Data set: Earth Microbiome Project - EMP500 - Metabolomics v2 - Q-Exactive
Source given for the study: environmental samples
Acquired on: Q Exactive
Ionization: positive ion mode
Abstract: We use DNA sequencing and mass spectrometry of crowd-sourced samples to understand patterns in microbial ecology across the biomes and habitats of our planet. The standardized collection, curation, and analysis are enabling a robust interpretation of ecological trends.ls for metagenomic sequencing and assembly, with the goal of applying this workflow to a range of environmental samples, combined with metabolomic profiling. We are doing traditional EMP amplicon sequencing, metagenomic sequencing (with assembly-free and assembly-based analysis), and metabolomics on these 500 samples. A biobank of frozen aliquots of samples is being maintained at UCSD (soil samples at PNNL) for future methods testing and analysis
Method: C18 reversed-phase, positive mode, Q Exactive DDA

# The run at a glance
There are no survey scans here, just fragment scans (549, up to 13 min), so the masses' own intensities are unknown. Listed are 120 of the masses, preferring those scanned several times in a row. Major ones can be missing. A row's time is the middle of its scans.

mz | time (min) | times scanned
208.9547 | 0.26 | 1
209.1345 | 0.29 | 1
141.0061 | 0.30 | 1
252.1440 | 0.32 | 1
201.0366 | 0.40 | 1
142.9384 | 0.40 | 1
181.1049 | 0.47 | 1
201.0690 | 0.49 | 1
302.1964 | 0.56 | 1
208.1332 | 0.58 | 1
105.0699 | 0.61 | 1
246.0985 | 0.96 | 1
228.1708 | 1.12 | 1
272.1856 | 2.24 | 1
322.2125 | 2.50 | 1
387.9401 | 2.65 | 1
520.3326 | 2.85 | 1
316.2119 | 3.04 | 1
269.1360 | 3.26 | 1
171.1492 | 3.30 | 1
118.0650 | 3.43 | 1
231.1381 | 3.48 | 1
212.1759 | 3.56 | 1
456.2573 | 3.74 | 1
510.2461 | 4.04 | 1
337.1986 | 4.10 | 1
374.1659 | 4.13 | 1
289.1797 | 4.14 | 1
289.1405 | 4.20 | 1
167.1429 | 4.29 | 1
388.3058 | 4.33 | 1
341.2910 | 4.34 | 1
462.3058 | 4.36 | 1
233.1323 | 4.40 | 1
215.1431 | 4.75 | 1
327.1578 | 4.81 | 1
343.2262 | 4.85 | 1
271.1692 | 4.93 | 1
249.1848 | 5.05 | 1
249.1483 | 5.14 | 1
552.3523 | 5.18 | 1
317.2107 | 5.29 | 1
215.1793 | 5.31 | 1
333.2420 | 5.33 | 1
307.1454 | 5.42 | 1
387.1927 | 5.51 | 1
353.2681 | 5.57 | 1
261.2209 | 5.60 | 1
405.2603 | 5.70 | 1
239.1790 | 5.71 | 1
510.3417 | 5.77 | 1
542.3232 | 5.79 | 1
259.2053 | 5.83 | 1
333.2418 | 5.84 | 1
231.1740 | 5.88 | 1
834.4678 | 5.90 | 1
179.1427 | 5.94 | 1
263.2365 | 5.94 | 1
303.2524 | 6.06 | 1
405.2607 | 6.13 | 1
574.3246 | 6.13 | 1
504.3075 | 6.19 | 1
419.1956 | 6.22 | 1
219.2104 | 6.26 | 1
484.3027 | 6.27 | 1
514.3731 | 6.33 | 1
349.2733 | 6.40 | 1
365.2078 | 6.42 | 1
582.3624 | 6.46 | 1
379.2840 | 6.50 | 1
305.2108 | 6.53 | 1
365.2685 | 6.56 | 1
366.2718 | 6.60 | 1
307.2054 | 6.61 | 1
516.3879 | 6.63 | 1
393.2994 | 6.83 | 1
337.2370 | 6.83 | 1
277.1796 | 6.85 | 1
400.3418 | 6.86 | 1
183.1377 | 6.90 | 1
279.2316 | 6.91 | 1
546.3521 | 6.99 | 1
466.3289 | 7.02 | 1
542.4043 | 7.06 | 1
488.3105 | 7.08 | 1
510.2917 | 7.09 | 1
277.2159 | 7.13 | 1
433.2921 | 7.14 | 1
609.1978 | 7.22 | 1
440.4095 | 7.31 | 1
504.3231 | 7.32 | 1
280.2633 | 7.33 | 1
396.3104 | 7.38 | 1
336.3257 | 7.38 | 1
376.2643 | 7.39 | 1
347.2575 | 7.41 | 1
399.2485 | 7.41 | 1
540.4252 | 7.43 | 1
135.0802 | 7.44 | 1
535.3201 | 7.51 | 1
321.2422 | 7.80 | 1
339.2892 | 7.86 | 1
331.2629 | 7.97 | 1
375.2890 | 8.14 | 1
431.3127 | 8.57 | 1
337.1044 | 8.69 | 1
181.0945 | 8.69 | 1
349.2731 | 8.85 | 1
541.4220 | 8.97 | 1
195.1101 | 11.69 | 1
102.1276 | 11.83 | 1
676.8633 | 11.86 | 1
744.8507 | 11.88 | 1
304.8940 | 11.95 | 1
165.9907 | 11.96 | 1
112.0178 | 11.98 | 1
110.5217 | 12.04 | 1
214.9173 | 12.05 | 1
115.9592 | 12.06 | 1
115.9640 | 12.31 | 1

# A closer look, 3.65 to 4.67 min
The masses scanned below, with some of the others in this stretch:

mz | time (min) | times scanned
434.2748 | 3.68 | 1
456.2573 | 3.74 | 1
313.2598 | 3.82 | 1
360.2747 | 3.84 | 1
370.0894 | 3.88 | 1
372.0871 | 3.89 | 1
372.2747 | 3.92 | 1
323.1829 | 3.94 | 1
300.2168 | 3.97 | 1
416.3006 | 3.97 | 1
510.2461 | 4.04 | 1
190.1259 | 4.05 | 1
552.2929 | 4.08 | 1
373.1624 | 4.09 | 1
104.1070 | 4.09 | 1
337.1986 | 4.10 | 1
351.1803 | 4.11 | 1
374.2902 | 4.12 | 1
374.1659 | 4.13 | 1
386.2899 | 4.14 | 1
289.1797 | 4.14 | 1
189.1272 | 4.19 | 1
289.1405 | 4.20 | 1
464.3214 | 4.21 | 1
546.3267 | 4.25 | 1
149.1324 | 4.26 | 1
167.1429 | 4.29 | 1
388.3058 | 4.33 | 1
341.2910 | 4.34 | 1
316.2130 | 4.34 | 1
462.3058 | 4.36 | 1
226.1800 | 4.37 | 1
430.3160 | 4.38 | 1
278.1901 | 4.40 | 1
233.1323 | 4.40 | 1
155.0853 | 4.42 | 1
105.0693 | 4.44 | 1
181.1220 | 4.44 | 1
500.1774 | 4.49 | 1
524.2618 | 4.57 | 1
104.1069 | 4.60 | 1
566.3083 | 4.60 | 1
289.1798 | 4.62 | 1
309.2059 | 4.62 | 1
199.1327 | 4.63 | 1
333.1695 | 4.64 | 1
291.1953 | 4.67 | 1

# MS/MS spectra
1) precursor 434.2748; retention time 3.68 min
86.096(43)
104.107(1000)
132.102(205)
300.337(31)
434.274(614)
Small ions: 132.102 C6H14NO2+, 104.107 C5H14NO+. Possible markers: 104.107 (choline). Ranked ion formulas (unconfirmed): C21H40NO8+, score 0.49. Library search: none.

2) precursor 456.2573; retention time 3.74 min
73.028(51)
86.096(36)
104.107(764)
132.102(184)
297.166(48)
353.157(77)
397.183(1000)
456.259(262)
Neutral losses: C3H9N to 397.183. Small ions: 132.102 C6H14NO2+, 104.107 C5H14NO+, 73.028 C3H5O2+. Possible markers: 104.107 (choline). Formula: undetermined. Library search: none.

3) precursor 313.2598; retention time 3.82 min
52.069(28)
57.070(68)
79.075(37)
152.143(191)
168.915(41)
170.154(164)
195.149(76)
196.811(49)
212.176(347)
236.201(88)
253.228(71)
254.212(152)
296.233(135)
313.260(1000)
C16H33N4O2+; most likely C16H32N4O2 as [M+H]+. No structure assigned.
Peak assignments:
- m/z 313.260 precursor
- m/z 296.233 C16H30N3O2+ (NH3 lost)
- m/z 254.212 C15H28NO2+ (CH5N3 lost)
- m/z 253.228 C15H29N2O+ (CH4N2O lost)
- m/z 236.201 C15H26NO+ (CH7N3O lost)
- m/z 212.176 C11H22N3O+
- m/z 195.149 C11H19N2O+
- m/z 170.154 C10H20NO+
- m/z 152.143 C10H18N+
- m/z 57.070 C4H9+

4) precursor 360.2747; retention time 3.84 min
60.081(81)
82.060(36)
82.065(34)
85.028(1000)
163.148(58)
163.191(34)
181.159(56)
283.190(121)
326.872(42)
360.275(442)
Fragments are those of a acylcarnitine. Mass fits CAR 12:0;O, C19H37NO5, as [M+H]+.
Peak assignments:
- m/z 360.275 precursor
- m/z 283.190 C16H27O4+
- m/z 181.159 C12H21O+
- m/z 163.148 C12H19+
- m/z 85.028 C4H5O2+
- m/z 60.081 C3H10N+

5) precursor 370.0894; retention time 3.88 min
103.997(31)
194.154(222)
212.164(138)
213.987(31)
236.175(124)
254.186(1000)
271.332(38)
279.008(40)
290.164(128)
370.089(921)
Tentative composition C17H17NNaO7+. Another ion of the same compound would help confirm this. Some main peaks are unassigned, so the spectrum may be mixed.

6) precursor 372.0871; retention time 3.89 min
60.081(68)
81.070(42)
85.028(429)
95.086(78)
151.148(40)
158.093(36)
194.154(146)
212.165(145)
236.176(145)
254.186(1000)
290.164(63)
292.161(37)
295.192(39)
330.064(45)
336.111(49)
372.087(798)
Small ions: 95.086 C7H11+, 85.028 C4H5O2+, 60.081 C3H10N+. Possible markers: 85.028 (the acylcarnitine marker). Formula: undetermined. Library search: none.

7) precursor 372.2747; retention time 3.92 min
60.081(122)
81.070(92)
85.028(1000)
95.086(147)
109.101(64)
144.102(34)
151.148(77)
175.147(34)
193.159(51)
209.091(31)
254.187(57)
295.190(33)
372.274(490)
CAR 13:1;O, C20H37NO5, [M+H]+; acylcarnitine by its class-specific fragments.
Peak assignments:
- m/z 372.274 precursor
- m/z 193.159 C13H21O+
- m/z 151.148 C11H19+
- m/z 109.101 C8H13+
- m/z 95.086 C7H11+
- m/z 85.028 C4H5O2+
- m/z 81.070 C6H9+
- m/z 60.081 C3H10N+

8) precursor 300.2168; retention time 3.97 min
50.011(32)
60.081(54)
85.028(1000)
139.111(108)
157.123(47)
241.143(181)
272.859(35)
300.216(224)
CAR 9:1, C16H29NO4, [M+H]+; acylcarnitine by its class-specific fragments.
Peak assignments:
- m/z 300.216 precursor
- m/z 241.143 C13H21O4+ (C3H9N lost)
- m/z 157.123 C9H17O2+
- m/z 139.111 C9H15O+
- m/z 85.028 C4H5O2+
- m/z 60.081 C3H10N+

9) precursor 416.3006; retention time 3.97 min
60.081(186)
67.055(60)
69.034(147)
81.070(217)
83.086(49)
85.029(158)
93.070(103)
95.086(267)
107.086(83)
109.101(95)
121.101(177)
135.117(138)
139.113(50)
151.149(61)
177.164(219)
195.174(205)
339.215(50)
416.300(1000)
acylcarnitine; CAR 15:1;O2; C22H41NO6; [M+H]+. The places of the oxygens and of any double bond are not determined.
Peak assignments:
- m/z 416.300 precursor
- m/z 195.174 C13H23O+
- m/z 177.164 C13H21+
- m/z 151.149 C11H19+
- m/z 135.117 C10H15+
- m/z 121.101 C9H13+
- m/z 109.101 C8H13+
- m/z 107.086 C8H11+
- m/z 95.086 C7H11+
- m/z 93.070 C7H9+
- m/z 85.029 C4H5O2+
- m/z 83.086 C6H11+
- m/z 81.070 C6H9+
- m/z 69.034 C4H5O+
- m/z 67.055 C5H7+
- m/z 60.081 C3H10N+

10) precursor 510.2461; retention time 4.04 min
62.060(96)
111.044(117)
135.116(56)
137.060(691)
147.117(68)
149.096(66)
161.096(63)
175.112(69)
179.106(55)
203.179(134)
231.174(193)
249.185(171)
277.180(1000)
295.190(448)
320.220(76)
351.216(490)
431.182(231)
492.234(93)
Tentative composition C27H37NNaO7+. Another ion of the same compound would help confirm this.
Peak assignments:
- m/z 492.234 C27H35NNaO6+ (H2O lost)
- m/z 351.216 C20H31O5+
- m/z 320.220 C17H31NNaO3+
- m/z 295.190 C17H27O4+
- m/z 277.180 C17H25O3+
- m/z 249.185 C16H25O2+
- m/z 231.174 C16H23O+
- m/z 203.179 C15H23+
- m/z 179.106 C11H15O2+
- m/z 175.112 C12H15O+
- m/z 161.096 C11H13O+
- m/z 149.096 C10H13O+
- m/z 147.117 C11H15+
- m/z 137.060 C8H9O2+
- m/z 135.116 C10H15+
- m/z 111.044 C6H7O2+
- m/z 62.060 C2H8NO+

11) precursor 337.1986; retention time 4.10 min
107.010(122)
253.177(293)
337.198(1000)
Tentative composition C17H30NaO5+. A better scan would help confirm this.
Peak assignments:
- m/z 337.198 precursor
- m/z 253.177 C13H26NaO3+ (C4H4O2 lost)
- m/z 107.010 C4H4NaO2+

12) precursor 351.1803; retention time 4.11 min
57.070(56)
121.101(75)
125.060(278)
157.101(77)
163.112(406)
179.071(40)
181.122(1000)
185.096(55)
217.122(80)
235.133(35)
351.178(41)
Tentative composition C19H27O6+.
Peak assignments:
- m/z 351.178 precursor
- m/z 217.122 C14H17O2+
- m/z 185.096 C13H13O+
- m/z 181.122 C11H17O2+
- m/z 163.112 C11H15O+
- m/z 157.101 C12H13+
- m/z 125.060 C7H9O2+
- m/z 121.101 C9H13+
- m/z 57.070 C4H9+
Ranked candidates for C19H26O6 [M+H]+:
- CC(=CC=C(O)C(=O)O)C(=O)CCC1C(=O)CCC2(C)C(O)CCC12 24%
- something else 76%

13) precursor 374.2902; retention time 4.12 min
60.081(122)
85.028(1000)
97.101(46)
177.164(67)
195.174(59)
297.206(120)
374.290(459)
Lipid: CAR 13:0;O (C20H39NO5, [M+H]+).
Peak assignments:
- m/z 374.290 precursor
- m/z 297.206 C17H29O4+
- m/z 195.174 C13H23O+
- m/z 177.164 C13H21+
- m/z 97.101 C7H13+
- m/z 85.028 C4H5O2+
- m/z 60.081 C3H10N+

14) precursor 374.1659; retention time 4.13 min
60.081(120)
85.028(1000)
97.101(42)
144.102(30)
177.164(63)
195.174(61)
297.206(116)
Ranked ion formulas (unconfirmed): C13H28NO11+, score 0.55. Under C13H28NO11+: peaks explained: 97.101 C7H13+, 85.028 C4H5O2+. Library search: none.

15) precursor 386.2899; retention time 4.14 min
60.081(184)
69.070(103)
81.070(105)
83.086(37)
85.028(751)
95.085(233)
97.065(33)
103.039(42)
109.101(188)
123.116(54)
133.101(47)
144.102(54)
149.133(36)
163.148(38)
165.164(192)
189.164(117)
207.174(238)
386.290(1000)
acylcarnitine; CAR 14:1;O; C21H39NO5; [M+H]+.
Peak assignments:
- m/z 386.290 precursor
- m/z 207.174 C14H23O+
- m/z 189.164 C14H21+
- m/z 165.164 C12H21+
- m/z 163.148 C12H19+
- m/z 149.133 C11H17+
- m/z 144.102 C7H14NO2+
- m/z 133.101 C10H13+
- m/z 123.116 C9H15+
- m/z 109.101 C8H13+
- m/z 103.039 C4H7O3+
- m/z 97.065 C6H9O+
- m/z 95.085 C7H11+
- m/z 85.028 C4H5O2+
- m/z 83.086 C6H11+
- m/z 81.070 C6H9+
- m/z 69.070 C5H9+
- m/z 60.081 C3H10N+

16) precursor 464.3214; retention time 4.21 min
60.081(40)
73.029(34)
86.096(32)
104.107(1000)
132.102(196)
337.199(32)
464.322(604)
Level 4: C23H46NO8+.

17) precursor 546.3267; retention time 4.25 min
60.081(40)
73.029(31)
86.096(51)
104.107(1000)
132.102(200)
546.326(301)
Small ions: 132.102 C6H14NO2+, 104.107 C5H14NO+, 86.096 C5H12N+. Possible markers: 104.107 (choline). Ranked ion formulas (unconfirmed): C27H48NO10+, score 0.87. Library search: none.

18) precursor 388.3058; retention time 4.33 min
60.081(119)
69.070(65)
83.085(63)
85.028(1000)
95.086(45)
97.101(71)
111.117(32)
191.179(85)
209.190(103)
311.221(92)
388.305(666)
Fragments are those of a acylcarnitine. Mass fits CAR 14:0;O, C21H41NO5, as [M+H]+. Only the carbons, unsaturation and extra oxygens of the chain are known.
Peak assignments:
- m/z 388.305 precursor
- m/z 311.221 C18H31O4+
- m/z 209.190 C14H25O+
- m/z 191.179 C14H23+
- m/z 97.101 C7H13+
- m/z 95.086 C7H11+
- m/z 85.028 C4H5O2+
- m/z 83.085 C6H11+
- m/z 69.070 C5H9+
- m/z 60.081 C3H10N+

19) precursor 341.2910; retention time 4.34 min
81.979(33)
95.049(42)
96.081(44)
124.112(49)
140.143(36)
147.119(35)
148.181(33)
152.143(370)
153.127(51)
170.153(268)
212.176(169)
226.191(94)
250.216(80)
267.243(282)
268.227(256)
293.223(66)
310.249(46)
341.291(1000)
Ion formula C18H37N4O2+; adduct and structure open.
Peak assignments:
- m/z 341.291 precursor
- m/z 310.249 C17H32N3O2+ (CH5N lost)
- m/z 268.227 C16H30NO2+ (C2H7N3 lost)
- m/z 267.243 C16H31N2O+ (C2H6N2O lost)
- m/z 250.216 C16H28NO+ (C2H9N3O lost)
- m/z 226.191 C12H24N3O+
- m/z 212.176 C11H22N3O+
- m/z 170.153 C10H20NO+
- m/z 153.127 C10H17O+
- m/z 152.143 C10H18N+
- m/z 140.143 C9H18N+
- m/z 124.112 C8H14N+
- m/z 96.081 C6H10N+
- m/z 95.049 C6H7O+

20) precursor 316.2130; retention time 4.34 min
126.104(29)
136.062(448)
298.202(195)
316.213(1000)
Tentative composition C17H26N5O+.
Peak assignments:
- m/z 316.213 precursor
- m/z 298.202 C17H24N5+ (H2O lost)
- m/z 136.062 C5H6N5+

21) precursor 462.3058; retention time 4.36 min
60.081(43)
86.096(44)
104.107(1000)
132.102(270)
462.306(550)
Small ions: 132.102 C6H14NO2+, 104.107 C5H14NO+. Possible markers: 104.107 (choline). Ranked ion formulas (unconfirmed): C23H44NO8+, score 0.89. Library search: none.

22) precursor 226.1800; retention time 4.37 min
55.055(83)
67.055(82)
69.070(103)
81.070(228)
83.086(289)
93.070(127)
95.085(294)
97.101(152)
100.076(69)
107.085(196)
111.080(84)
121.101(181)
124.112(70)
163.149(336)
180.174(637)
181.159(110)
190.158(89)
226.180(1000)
Ion formula C13H24NO2+; adduct and structure open.
Peak assignments:
- m/z 226.180 precursor
- m/z 190.158 C13H20N+ (2 H2O lost)
- m/z 181.159 C12H21O+ (CH3NO lost)
- m/z 180.174 C12H22N+ (CH2O2 lost)
- m/z 163.149 C12H19+ (CH5NO2 lost)
- m/z 124.112 C8H14N+
- m/z 121.101 C9H13+
- m/z 111.080 C7H11O+
- m/z 107.085 C8H11+
- m/z 100.076 C5H10NO+
- m/z 97.101 C7H13+
- m/z 95.085 C7H11+
- m/z 93.070 C7H9+
- m/z 83.086 C6H11+
- m/z 81.070 C6H9+
- m/z 69.070 C5H9+
- m/z 67.055 C5H7+
- m/z 55.055 C4H7+

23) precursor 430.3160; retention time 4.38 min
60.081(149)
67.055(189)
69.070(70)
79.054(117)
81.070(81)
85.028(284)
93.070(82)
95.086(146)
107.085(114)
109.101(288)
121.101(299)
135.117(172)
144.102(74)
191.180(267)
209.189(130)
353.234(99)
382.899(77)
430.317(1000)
acylcarnitine; CAR 16:1;O2; C23H43NO6; [M+H]+.
Peak assignments:
- m/z 430.317 precursor
- m/z 191.180 C14H23+
- m/z 144.102 C7H14NO2+
- m/z 135.117 C10H15+
- m/z 121.101 C9H13+
- m/z 109.101 C8H13+
- m/z 107.085 C8H11+
- m/z 95.086 C7H11+
- m/z 93.070 C7H9+
- m/z 85.028 C4H5O2+
- m/z 81.070 C6H9+
- m/z 79.054 C6H7+
- m/z 69.070 C5H9+
- m/z 67.055 C5H7+
- m/z 60.081 C3H10N+

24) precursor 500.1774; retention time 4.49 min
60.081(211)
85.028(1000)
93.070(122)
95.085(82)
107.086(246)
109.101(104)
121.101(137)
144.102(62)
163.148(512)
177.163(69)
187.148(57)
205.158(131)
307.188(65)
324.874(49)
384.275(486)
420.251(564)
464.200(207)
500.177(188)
Neutral losses: HCl to 464.200. Small ions: 163.148 C12H19+, 144.102 C7H14NO2+, 121.101 C9H13+, 109.101 C8H13+, 107.086 C8H11+, 95.085 C7H11+, 93.070 C7H9+, 85.028 C4H5O2+. Possible markers: 85.028 (the acylcarnitine marker). Formula: undetermined. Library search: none.

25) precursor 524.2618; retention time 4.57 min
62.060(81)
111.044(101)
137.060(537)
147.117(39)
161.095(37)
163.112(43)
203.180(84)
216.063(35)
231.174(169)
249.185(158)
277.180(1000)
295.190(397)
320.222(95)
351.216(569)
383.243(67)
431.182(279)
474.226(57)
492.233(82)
Small ions: 137.060 C8H9O2+, 111.044 C6H7O2+, 62.060 C2H8NO+. Ranked ion formulas (unconfirmed): C23H43NO10P+, score 0.44. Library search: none.

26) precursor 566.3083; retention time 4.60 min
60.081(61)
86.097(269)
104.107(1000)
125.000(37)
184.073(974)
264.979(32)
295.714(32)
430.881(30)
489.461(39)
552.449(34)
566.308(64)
Tentative composition C26H49NO10P+.
Peak assignments:
- m/z 566.308 precursor
- m/z 184.073 C5H15NO4P+
- m/z 104.107 C5H14NO+
- m/z 86.097 C5H12N+
- m/z 60.081 C3H10N+

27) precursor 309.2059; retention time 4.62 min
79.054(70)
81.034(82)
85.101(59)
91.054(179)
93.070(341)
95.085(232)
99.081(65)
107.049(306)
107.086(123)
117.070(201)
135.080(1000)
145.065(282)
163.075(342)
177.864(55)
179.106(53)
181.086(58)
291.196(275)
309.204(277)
Ion formula C18H29O4+; adduct and structure open.
Peak assignments:
- m/z 309.204 precursor
- m/z 291.196 C18H27O3+ (H2O lost)
- m/z 181.086 C10H13O3+
- m/z 179.106 C11H15O2+
- m/z 163.075 C10H11O2+
- m/z 145.065 C10H9O+
- m/z 135.080 C9H11O+
- m/z 117.070 C9H9+
- m/z 107.086 C8H11+
- m/z 107.049 C7H7O+
- m/z 99.081 C6H11O+
- m/z 95.085 C7H11+
- m/z 93.070 C7H9+
- m/z 91.054 C7H7+
- m/z 85.101 C6H13+
- m/z 81.034 C5H5O+
- m/z 79.054 C6H7+

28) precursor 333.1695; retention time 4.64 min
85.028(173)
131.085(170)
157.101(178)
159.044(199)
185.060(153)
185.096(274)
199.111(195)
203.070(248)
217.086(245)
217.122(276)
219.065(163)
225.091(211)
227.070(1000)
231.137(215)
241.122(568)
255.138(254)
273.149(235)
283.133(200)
Ion formula C19H25O5+; adduct and structure open.
Peak assignments:
- m/z 283.133 C18H19O3+
- m/z 273.149 C17H21O3+ (C2H4O2 lost)
- m/z 255.138 C17H19O2+ (C2H6O3 lost)
- m/z 241.122 C16H17O2+ (C3H8O3 lost)
- m/z 231.137 C15H19O2+
- m/z 219.065 C12H11O4+
- m/z 217.122 C14H17O2+
- m/z 217.086 C13H13O3+
- m/z 203.070 C12H11O3+
- m/z 199.111 C14H15O+
- m/z 185.096 C13H13O+
- m/z 185.060 C12H9O2+
- m/z 159.044 C10H7O2+
- m/z 157.101 C12H13+
- m/z 131.085 C10H11+
- m/z 85.028 C4H5O2+

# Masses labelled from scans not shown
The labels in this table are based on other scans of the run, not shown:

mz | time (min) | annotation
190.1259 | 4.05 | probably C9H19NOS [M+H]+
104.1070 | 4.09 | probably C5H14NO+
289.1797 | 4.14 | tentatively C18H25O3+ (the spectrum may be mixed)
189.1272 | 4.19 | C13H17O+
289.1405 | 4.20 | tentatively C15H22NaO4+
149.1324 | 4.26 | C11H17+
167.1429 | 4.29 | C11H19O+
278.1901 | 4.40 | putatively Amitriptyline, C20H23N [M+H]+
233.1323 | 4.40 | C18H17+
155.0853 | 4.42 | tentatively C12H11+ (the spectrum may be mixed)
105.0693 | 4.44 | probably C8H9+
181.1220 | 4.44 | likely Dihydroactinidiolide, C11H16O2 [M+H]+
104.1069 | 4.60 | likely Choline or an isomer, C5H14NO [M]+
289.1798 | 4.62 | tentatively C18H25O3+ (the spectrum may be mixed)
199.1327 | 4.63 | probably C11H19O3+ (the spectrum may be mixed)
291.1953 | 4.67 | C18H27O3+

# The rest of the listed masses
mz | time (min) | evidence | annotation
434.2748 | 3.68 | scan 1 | unassigned
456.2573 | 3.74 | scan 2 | unassigned
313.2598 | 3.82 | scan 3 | probably C16H32N4O2 [M+H]+
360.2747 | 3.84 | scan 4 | CAR 12:0;O, C19H37NO5 [M+H]+
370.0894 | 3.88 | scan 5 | tentatively C17H17NNaO7+ (the spectrum may be mixed)
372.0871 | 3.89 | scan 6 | unassigned
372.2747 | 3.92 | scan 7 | CAR 13:1;O, C20H37NO5 [M+H]+
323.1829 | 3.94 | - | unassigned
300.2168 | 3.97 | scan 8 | CAR 9:1, C16H29NO4 [M+H]+
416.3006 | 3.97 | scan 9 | CAR 15:1;O2, C22H41NO6 [M+H]+
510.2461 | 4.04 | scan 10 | tentatively C27H37NNaO7+
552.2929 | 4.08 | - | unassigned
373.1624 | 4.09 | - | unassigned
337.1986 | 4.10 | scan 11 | tentatively C17H30NaO5+
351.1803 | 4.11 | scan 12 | tentatively C19H27O6+
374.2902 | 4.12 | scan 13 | CAR 13:0;O, C20H39NO5 [M+H]+
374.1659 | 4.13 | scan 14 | unassigned
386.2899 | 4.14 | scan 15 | CAR 14:1;O, C21H39NO5 [M+H]+
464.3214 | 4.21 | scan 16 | C23H46NO8+
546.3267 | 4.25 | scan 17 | unassigned
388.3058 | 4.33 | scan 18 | CAR 14:0;O, C21H41NO5 [M+H]+
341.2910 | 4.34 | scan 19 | C18H37N4O2+
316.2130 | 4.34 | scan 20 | tentatively C17H26N5O+
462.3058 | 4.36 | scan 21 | unassigned
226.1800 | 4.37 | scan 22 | C13H24NO2+
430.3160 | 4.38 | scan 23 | CAR 16:1;O2, C23H43NO6 [M+H]+
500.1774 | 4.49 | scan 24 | unassigned
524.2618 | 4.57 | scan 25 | unassigned
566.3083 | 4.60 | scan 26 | tentatively C26H49NO10P+
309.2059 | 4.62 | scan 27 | C18H29O4+
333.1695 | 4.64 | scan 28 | C19H25O5+